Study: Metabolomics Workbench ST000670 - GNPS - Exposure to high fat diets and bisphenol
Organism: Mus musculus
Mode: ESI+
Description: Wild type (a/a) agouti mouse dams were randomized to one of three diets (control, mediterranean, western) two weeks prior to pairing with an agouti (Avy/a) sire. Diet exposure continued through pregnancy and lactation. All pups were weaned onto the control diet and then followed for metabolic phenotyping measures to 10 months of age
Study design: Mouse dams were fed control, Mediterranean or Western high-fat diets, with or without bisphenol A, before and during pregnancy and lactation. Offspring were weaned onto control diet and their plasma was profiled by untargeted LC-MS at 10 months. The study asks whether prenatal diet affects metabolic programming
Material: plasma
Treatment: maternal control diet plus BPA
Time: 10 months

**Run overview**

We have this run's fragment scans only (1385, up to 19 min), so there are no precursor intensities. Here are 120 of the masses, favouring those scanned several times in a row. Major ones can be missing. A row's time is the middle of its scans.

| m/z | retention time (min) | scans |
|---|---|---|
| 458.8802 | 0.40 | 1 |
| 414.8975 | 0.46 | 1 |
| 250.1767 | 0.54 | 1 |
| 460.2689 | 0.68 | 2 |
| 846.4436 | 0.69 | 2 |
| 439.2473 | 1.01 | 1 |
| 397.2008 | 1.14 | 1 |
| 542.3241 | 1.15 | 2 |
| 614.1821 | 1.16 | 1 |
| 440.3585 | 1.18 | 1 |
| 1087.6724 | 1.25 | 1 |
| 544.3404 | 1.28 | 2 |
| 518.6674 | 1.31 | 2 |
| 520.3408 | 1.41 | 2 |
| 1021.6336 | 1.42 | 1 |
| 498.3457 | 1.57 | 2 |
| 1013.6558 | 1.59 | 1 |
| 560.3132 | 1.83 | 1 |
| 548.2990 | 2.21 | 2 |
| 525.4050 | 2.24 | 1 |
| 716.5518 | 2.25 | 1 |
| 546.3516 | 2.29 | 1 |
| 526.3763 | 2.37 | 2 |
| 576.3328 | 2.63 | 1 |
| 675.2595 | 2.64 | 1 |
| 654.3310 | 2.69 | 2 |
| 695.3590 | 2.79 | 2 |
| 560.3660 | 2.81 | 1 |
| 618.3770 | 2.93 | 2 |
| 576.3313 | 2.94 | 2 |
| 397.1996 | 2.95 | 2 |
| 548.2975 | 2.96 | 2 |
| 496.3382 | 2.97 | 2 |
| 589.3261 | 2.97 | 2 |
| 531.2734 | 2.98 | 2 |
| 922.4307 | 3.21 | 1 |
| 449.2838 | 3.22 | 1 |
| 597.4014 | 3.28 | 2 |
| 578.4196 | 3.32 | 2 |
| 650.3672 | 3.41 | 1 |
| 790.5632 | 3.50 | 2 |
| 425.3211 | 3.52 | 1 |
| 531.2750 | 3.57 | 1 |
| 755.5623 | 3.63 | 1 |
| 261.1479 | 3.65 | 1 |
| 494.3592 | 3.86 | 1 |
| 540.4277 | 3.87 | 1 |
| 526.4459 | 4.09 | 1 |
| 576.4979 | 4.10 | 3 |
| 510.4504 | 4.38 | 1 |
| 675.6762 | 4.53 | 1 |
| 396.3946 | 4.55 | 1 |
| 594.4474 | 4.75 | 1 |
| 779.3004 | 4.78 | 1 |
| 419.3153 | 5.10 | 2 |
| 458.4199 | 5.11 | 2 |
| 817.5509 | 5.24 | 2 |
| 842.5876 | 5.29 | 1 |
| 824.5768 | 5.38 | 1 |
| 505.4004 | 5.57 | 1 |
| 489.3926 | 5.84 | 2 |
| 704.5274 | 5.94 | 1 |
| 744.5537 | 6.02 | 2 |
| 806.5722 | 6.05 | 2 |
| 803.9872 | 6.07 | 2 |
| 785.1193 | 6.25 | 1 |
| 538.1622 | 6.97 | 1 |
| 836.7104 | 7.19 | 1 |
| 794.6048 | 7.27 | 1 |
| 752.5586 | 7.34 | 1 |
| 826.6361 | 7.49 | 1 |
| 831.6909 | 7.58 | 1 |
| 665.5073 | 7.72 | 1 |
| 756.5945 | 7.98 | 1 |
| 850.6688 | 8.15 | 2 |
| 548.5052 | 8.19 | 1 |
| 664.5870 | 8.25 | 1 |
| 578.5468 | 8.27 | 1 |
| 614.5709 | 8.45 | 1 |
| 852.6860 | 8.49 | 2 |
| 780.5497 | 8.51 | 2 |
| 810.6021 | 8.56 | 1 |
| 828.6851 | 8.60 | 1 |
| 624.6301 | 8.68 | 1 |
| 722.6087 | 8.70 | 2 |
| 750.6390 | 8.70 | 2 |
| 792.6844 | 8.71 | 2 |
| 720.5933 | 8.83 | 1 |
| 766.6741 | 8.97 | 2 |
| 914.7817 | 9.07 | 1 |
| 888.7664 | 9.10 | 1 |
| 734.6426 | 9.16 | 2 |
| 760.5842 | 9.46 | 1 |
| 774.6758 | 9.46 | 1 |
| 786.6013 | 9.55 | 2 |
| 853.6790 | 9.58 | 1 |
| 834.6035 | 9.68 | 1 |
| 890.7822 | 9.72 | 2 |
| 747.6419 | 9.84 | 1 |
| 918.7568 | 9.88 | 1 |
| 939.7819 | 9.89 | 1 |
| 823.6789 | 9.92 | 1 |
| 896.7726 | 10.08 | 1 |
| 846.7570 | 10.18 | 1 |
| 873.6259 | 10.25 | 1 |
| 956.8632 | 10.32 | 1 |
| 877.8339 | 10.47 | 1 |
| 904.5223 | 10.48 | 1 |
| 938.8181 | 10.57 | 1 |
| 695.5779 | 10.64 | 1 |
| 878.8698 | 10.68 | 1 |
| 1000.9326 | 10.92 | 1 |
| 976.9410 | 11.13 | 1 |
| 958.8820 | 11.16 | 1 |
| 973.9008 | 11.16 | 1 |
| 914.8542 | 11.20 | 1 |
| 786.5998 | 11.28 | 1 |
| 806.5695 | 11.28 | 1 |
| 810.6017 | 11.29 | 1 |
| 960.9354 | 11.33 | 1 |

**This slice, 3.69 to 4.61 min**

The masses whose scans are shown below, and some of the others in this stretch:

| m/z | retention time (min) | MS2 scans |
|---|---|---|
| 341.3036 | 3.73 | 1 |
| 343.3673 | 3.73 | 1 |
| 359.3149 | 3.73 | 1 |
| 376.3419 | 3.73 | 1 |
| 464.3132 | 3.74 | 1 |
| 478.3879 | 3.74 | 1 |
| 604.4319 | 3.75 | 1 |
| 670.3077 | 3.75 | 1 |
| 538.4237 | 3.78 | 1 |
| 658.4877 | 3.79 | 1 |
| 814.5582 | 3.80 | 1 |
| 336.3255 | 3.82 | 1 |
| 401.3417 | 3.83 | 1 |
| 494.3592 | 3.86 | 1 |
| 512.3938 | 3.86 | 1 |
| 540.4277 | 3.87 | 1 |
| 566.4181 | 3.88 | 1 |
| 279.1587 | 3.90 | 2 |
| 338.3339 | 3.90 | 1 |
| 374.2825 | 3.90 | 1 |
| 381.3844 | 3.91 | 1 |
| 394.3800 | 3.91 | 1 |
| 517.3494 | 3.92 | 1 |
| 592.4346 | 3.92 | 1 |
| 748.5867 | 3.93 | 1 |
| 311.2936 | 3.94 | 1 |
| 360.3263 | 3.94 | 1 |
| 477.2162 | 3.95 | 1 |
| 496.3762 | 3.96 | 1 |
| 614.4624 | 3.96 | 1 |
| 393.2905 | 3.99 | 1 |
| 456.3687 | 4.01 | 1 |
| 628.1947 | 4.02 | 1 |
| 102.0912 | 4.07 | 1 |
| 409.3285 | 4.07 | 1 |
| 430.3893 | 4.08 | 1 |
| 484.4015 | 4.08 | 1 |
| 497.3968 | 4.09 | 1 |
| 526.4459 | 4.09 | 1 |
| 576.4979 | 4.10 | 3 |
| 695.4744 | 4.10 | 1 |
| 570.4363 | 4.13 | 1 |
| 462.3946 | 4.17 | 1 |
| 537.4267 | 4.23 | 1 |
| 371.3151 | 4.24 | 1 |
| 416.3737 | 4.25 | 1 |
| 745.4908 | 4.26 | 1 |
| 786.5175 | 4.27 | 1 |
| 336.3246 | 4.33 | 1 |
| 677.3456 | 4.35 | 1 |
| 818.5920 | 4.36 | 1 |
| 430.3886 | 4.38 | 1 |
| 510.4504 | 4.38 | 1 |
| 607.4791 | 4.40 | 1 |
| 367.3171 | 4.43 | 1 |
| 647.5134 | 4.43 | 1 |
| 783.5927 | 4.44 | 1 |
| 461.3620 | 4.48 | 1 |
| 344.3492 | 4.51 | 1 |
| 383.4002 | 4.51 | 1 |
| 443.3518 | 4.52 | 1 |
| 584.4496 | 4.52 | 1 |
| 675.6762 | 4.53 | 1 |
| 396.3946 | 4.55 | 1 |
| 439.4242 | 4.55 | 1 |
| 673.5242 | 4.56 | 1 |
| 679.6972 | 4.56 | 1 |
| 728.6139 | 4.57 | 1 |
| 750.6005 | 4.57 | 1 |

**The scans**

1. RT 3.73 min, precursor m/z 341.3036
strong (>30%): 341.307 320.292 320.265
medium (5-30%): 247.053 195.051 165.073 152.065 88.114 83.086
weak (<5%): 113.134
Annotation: Ion formula probably C21H41O3+. Another ion of the same compound would help confirm this.

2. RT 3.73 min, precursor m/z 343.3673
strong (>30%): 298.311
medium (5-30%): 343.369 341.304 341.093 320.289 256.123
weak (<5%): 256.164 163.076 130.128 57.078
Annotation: Formula candidates: C21H47N2O+, score 0.12.

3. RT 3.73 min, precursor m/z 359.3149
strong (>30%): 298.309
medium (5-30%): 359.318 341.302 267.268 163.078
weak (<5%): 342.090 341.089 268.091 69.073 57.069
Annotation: Neutral losses: H2O to 341.302. Composition C21H43O4+; not identified further.

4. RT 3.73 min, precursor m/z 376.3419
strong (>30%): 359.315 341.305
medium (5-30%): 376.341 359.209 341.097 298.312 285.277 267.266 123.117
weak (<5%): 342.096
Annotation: Peaks explained: 359.315 C21H43O4+, 341.305 C21H41O3+, 298.312 C19H40NO+, 285.277 C18H37O2+, 267.266 C18H35O+, 123.117 C9H15+. Composition C21H46NO4+; not identified further. (p = 1.00) Likely class: Glycerolipids.

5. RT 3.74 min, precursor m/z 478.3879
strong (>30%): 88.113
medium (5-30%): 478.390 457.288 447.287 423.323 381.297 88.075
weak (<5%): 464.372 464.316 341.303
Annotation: Ion formula probably C29H52NO4+. (p = 0.83) Likely class: Steroids and steroid derivatives. A better scan would help confirm this.

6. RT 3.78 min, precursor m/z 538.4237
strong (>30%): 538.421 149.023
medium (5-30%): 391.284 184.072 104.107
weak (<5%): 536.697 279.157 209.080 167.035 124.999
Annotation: Fragments with one fitting formula: 104.107 C5H14NO+. Formula candidates: C28H61NO6P+, score 0.60. If right, neutral C28H60NO6P, [M+H]+.

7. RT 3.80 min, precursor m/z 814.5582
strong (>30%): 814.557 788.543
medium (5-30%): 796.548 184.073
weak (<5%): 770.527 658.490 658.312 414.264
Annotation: Neutral losses: H2O to 796.548. Likely the lipid PC 36:4;O2 (C44H80NO10P, [M+H]+). (p = 0.71)

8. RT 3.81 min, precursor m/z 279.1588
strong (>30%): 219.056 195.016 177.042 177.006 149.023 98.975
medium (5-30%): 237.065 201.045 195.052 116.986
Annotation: Likely formula C16H22O4 ([M+H]+, ion C16H23O4+). Much of the strong signal is not assigned to this ion.

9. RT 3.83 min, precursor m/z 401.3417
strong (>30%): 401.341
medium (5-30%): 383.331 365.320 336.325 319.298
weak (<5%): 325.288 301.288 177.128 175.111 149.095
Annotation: Neutral losses: H2O to 383.331, 2 H2O to 365.320. Composition C27H45O2+; not identified further. (p = 1.00) Likely class: Steroids and steroid derivatives.

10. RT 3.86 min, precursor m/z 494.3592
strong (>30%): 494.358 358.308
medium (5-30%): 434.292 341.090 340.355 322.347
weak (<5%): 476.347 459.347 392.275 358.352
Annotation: Tentatively the lipid LPE O-20:1 (C25H52NO6P, [M+H]+). A better scan would help confirm this. (p = 0.67)

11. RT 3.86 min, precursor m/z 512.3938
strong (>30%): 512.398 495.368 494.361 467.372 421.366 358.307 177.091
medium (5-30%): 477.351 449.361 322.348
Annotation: Neutral losses: NH3 to 495.368, CH3NO to 467.372. Fragment formulas: 495.368 C29H51O6+, 467.372 C28H51O5+, 449.361 C28H49O4+, 421.366 C27H49O3+, 322.348 C22H44N+, 177.091 C11H13O2+. Ion formula probably C29H54NO6+. (p = 0.81)

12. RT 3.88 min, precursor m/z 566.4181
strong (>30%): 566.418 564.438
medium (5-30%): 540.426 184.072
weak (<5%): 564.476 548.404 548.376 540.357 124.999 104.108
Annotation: Ion formula probably C29H61NO7P+.

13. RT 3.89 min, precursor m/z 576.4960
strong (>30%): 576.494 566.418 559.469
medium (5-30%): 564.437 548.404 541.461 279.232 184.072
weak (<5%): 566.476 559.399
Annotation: Neutral losses: NH3 to 559.469. Ion formula probably C36H66NO4+. A better scan would help confirm this.

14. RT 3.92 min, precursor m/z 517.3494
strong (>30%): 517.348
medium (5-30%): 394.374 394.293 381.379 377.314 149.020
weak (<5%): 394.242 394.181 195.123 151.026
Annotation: Ion formula probably C29H50NaO6+. Another ion of the same compound would help confirm this.

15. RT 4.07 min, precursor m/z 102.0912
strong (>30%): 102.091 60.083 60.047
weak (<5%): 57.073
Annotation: Ion formula probably C5H12NO+.

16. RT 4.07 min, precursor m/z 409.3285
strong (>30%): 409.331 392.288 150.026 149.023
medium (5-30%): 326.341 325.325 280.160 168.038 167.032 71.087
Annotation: Ion formula probably C23H46NaO4+. Another ion of the same compound would help confirm this.

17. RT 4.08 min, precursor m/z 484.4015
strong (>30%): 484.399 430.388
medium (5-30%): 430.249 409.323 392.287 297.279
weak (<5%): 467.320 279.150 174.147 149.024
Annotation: Formula candidates: C28H54NO5+, score 0.53. If right, neutral C28H53NO5, [M+H]+.

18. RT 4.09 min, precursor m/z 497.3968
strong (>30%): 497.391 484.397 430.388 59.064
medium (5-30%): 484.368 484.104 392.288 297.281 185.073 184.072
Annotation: Composition C28H53N2O5+; not identified further. Another ion of the same compound would help confirm this.

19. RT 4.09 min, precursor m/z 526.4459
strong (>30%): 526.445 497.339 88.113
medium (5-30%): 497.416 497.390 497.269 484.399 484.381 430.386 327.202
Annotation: Neutral losses: C3H6 to 484.399. Fragments with one fitting formula: 88.113 C5H14N+.

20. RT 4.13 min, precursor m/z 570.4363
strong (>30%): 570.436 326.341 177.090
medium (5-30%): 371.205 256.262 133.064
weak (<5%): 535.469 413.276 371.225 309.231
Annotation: Formula candidates: C32H60NO7+, score 0.39.

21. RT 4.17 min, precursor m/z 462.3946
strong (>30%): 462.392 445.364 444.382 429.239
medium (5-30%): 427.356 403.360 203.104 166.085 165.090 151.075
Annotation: Composition C29H52NO3+; not identified further. (p = 0.98)

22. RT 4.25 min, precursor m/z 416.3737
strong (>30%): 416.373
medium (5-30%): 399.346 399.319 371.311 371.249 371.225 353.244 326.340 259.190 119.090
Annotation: Neutral losses: NH3 to 399.346. Ion formula probably C24H50NO4+.

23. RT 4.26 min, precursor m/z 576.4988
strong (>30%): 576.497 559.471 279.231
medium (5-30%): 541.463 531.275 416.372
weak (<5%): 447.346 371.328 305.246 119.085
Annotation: Likely formula C36H62O4 ([M+NH4]+, ion C36H66NO4+). (p = 0.95)

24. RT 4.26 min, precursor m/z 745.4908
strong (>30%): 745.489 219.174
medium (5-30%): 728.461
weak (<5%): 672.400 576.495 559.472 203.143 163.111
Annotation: Neutral losses: NH3 to 728.461. Fragment formulas: 728.461 C44H62N3O6+, 219.174 C15H23O+. Tentatively CC(C)(C)c1cc(Cn2c(=O)n(Cc3cc(C(C)(C)C)c(O)c(C(C)(C)C)c3)c(=O)n(Cc3cc(C(C)(C)C)c(O)c(C(C)(C)C)c3)c2=O)ccc1O (C44H61N3O6, [M+NH4]+). (p = 0.67). Likely class: Benzene and substituted derivatives.
Possible structures for C44H61N3O6 [M+NH4]+ (probability):
  CC(C)(C)c1cc(Cn2c(=O)n(Cc3cc(C(C)(C)C)c(O)c(C(C)(C)C)c3)c(=O)n(Cc3cc(C(C)(C)C)c(O)c(C(C)(C)C)c3)c2=O)ccc1O, p=0.67
  other, p=0.33

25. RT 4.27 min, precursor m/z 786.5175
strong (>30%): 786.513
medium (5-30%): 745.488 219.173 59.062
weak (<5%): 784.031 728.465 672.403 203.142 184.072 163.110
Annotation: Ion formula probably C46H68N5O6+. Another ion of the same compound would help confirm this. (p = 0.79)

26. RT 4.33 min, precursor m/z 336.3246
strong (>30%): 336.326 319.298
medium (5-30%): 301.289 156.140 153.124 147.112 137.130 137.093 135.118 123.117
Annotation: Neutral losses: NH3 to 319.298. Ion formula probably C22H42NO+. A better scan would help confirm this. (p = 0.84)

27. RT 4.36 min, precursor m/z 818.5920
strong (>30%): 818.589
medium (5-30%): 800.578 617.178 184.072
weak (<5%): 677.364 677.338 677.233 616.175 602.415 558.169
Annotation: Neutral losses: H2O to 800.578. Ion formula probably C44H85NO10P+. (p = 0.82) Likely class: Glycerophospholipids. A better scan would help confirm this.

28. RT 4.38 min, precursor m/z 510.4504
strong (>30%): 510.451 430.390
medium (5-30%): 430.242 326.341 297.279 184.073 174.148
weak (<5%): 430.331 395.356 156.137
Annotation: Formula candidates: C31H60NO4+, score 0.54. Assuming C31H60NO4+: assigned ions: 430.390 C25H52NO4+, 297.279 C19H37O2+.

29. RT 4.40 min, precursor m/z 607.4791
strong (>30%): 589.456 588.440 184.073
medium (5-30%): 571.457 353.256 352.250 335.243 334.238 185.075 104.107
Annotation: Likely the lipid SM 27:0;O2 (C32H67N2O6P, [M+H]+). (p = 0.71)

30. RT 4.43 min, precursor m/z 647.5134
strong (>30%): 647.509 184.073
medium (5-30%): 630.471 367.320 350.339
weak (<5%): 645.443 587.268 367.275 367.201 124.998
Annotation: Level 3: SM 30:1;O2 | C35H71N2O6P | [M+H]+.

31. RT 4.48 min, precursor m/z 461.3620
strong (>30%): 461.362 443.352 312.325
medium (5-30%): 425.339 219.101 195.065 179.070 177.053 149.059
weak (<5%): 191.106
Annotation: Neutral losses: H2O to 443.352. Assigned product ions: 443.352 C29H47O3+, 425.339 C29H45O2+, 195.065 C10H11O4+, 179.070 C10H11O3+, 177.053 C10H9O3+, 149.059 C9H9O2+. Likely formula C29H48O4 ([M+H]+, ion C29H49O4+). (p = 0.86). Likely class: Prenol lipids.
Possible structures for C29H48O4 [M+H]+ (probability):
  Cc1c(C)c2c(c(C(=O)O)c1O)CCC(C)(CCCC(C)CCCC(C)CCCC(C)C)O2, p=0.18
  Cc1c(O)c(C)c(C(=O)O)c2c1CCC(C)(CCCC(C)CCCC(C)CCCC(C)C)O2, p=0.13
  Cc1c(O)c(C(=O)O)c(C)c2c1CCC(C)(CCCC(C)CCCC(C)CCCC(C)C)O2 (in silico), p=0.03
  other, p=0.66

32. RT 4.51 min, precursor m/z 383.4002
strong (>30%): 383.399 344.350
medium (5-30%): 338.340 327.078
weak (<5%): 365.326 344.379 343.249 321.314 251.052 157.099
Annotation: Neutral losses: C2H7N to 338.340. Ion formula probably C24H51N2O+. A better scan would help confirm this.

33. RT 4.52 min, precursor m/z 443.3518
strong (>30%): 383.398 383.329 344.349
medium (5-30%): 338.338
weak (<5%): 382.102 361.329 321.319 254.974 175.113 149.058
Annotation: Neutral losses: C2H4O2 to 383.329. Ion formula probably C29H47O3+. Another ion of the same compound would help confirm this. (p = 0.85)

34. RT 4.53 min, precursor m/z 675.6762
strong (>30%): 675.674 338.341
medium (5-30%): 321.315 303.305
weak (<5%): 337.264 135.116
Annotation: Composition C44H87N2O2+; not identified further. (p = 0.98) Likely class: Fatty Acyls.

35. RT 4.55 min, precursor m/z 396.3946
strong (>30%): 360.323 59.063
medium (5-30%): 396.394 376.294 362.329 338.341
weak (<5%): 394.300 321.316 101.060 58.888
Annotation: Ion formula probably C24H50N3O+. Another ion of the same compound would help confirm this. Much of the strong signal is not assigned to this ion.

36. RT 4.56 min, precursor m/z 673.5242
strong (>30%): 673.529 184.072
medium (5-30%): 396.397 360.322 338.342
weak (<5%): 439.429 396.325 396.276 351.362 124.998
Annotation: Likely formula C37H73N2O6P ([M+H]+, ion C37H74N2O6P+). A better scan would help confirm this. (p = 0.78)

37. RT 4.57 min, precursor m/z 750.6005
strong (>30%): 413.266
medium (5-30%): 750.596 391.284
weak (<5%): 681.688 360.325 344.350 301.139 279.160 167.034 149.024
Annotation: Formula candidates: C41H85NO8P+, score 0.69. If right, neutral C41H84NO8P, [M+H]+.

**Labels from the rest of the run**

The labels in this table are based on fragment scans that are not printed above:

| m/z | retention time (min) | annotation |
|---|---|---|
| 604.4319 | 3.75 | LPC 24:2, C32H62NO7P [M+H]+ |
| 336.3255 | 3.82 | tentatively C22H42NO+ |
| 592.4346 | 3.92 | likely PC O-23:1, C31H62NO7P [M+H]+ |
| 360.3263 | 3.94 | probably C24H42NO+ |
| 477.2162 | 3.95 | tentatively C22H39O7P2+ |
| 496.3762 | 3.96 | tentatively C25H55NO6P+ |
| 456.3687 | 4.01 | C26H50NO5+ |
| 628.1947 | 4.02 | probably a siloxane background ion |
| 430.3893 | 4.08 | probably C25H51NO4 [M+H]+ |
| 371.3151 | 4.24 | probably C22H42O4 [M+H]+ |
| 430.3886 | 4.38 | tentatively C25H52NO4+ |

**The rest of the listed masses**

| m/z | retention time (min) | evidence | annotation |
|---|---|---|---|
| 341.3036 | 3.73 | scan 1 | tentatively C21H41O3+ |
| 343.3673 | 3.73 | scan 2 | unlabelled |
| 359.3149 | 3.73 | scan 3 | probably C21H43O4+ |
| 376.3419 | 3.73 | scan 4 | C21H46NO4+ |
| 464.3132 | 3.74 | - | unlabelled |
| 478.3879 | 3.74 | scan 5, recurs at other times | tentatively C29H52NO4+ (perhaps background, or a peak's tail) |
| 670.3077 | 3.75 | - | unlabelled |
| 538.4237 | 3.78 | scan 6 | unlabelled |
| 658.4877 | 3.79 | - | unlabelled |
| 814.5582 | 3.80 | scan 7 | likely PC 36:4;O2, C44H80NO10P [M+H]+ |
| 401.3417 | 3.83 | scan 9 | C27H45O2+ |
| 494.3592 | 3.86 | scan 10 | tentatively LPE O-20:1, C25H52NO6P [M+H]+ |
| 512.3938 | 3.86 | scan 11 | tentatively C29H54NO6+ |
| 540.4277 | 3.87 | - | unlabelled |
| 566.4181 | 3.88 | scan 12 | tentatively C29H61NO7P+ |
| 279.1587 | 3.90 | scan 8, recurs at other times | probably C16H22O4 [M+H]+ (the spectrum may be mixed) (perhaps background, or a peak's tail) |
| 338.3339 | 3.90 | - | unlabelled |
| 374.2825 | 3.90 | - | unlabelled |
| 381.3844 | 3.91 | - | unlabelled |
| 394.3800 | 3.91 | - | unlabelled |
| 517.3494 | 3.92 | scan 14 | tentatively C29H50NaO6+ |
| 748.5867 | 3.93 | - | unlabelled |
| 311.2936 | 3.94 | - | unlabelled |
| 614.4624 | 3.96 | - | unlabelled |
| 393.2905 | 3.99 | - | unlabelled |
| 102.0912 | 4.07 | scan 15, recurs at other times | tentatively C5H12NO+ (perhaps background, or a peak's tail) |
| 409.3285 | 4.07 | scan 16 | tentatively C23H46NaO4+ |
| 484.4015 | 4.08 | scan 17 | unlabelled |
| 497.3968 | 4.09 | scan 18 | probably C28H53N2O5+ |
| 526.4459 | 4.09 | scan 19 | unlabelled |
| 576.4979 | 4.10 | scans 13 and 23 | probably C36H62O4 [M+NH4]+ |
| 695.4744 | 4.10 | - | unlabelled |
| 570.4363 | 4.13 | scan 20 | unlabelled |
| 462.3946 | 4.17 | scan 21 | C29H52NO3+ |
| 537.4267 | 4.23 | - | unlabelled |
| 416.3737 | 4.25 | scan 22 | tentatively C24H50NO4+ |
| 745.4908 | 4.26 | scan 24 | tentatively CC(C)(C)c1cc(Cn2c(=O)n(Cc3cc(C(C)(C)C)c(O)c(C(C)(C)C)c3)c(=O)n(Cc3cc(C(C)(C)C)c(O)c(C(C)(C)C)c3)c2=O)ccc1O, C44H61N3O6 [M+NH4]+, usually a lab contaminant |
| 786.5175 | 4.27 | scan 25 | tentatively C46H68N5O6+ |
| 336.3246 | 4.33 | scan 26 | tentatively C22H42NO+ |
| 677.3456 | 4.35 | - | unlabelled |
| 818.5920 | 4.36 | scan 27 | tentatively C44H85NO10P+ |
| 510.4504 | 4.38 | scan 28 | unlabelled |
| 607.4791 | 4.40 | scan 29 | likely SM 27:0;O2, C32H67N2O6P [M+H]+ |
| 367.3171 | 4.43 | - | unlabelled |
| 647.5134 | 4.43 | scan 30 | SM 30:1;O2, C35H71N2O6P [M+H]+ |
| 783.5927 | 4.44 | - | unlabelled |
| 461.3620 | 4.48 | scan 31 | probably C29H48O4 [M+H]+ |
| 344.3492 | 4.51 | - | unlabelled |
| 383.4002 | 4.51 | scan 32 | tentatively C24H51N2O+ |
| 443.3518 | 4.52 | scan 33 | tentatively C29H47O3+ |
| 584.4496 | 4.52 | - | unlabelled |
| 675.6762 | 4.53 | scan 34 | C44H87N2O2+ |
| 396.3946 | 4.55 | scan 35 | tentatively C24H50N3O+ (the spectrum may be mixed) |
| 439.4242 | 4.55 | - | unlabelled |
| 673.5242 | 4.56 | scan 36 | probably C37H73N2O6P [M+H]+ |
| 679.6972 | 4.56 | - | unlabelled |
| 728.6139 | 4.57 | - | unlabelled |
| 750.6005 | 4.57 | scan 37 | unlabelled |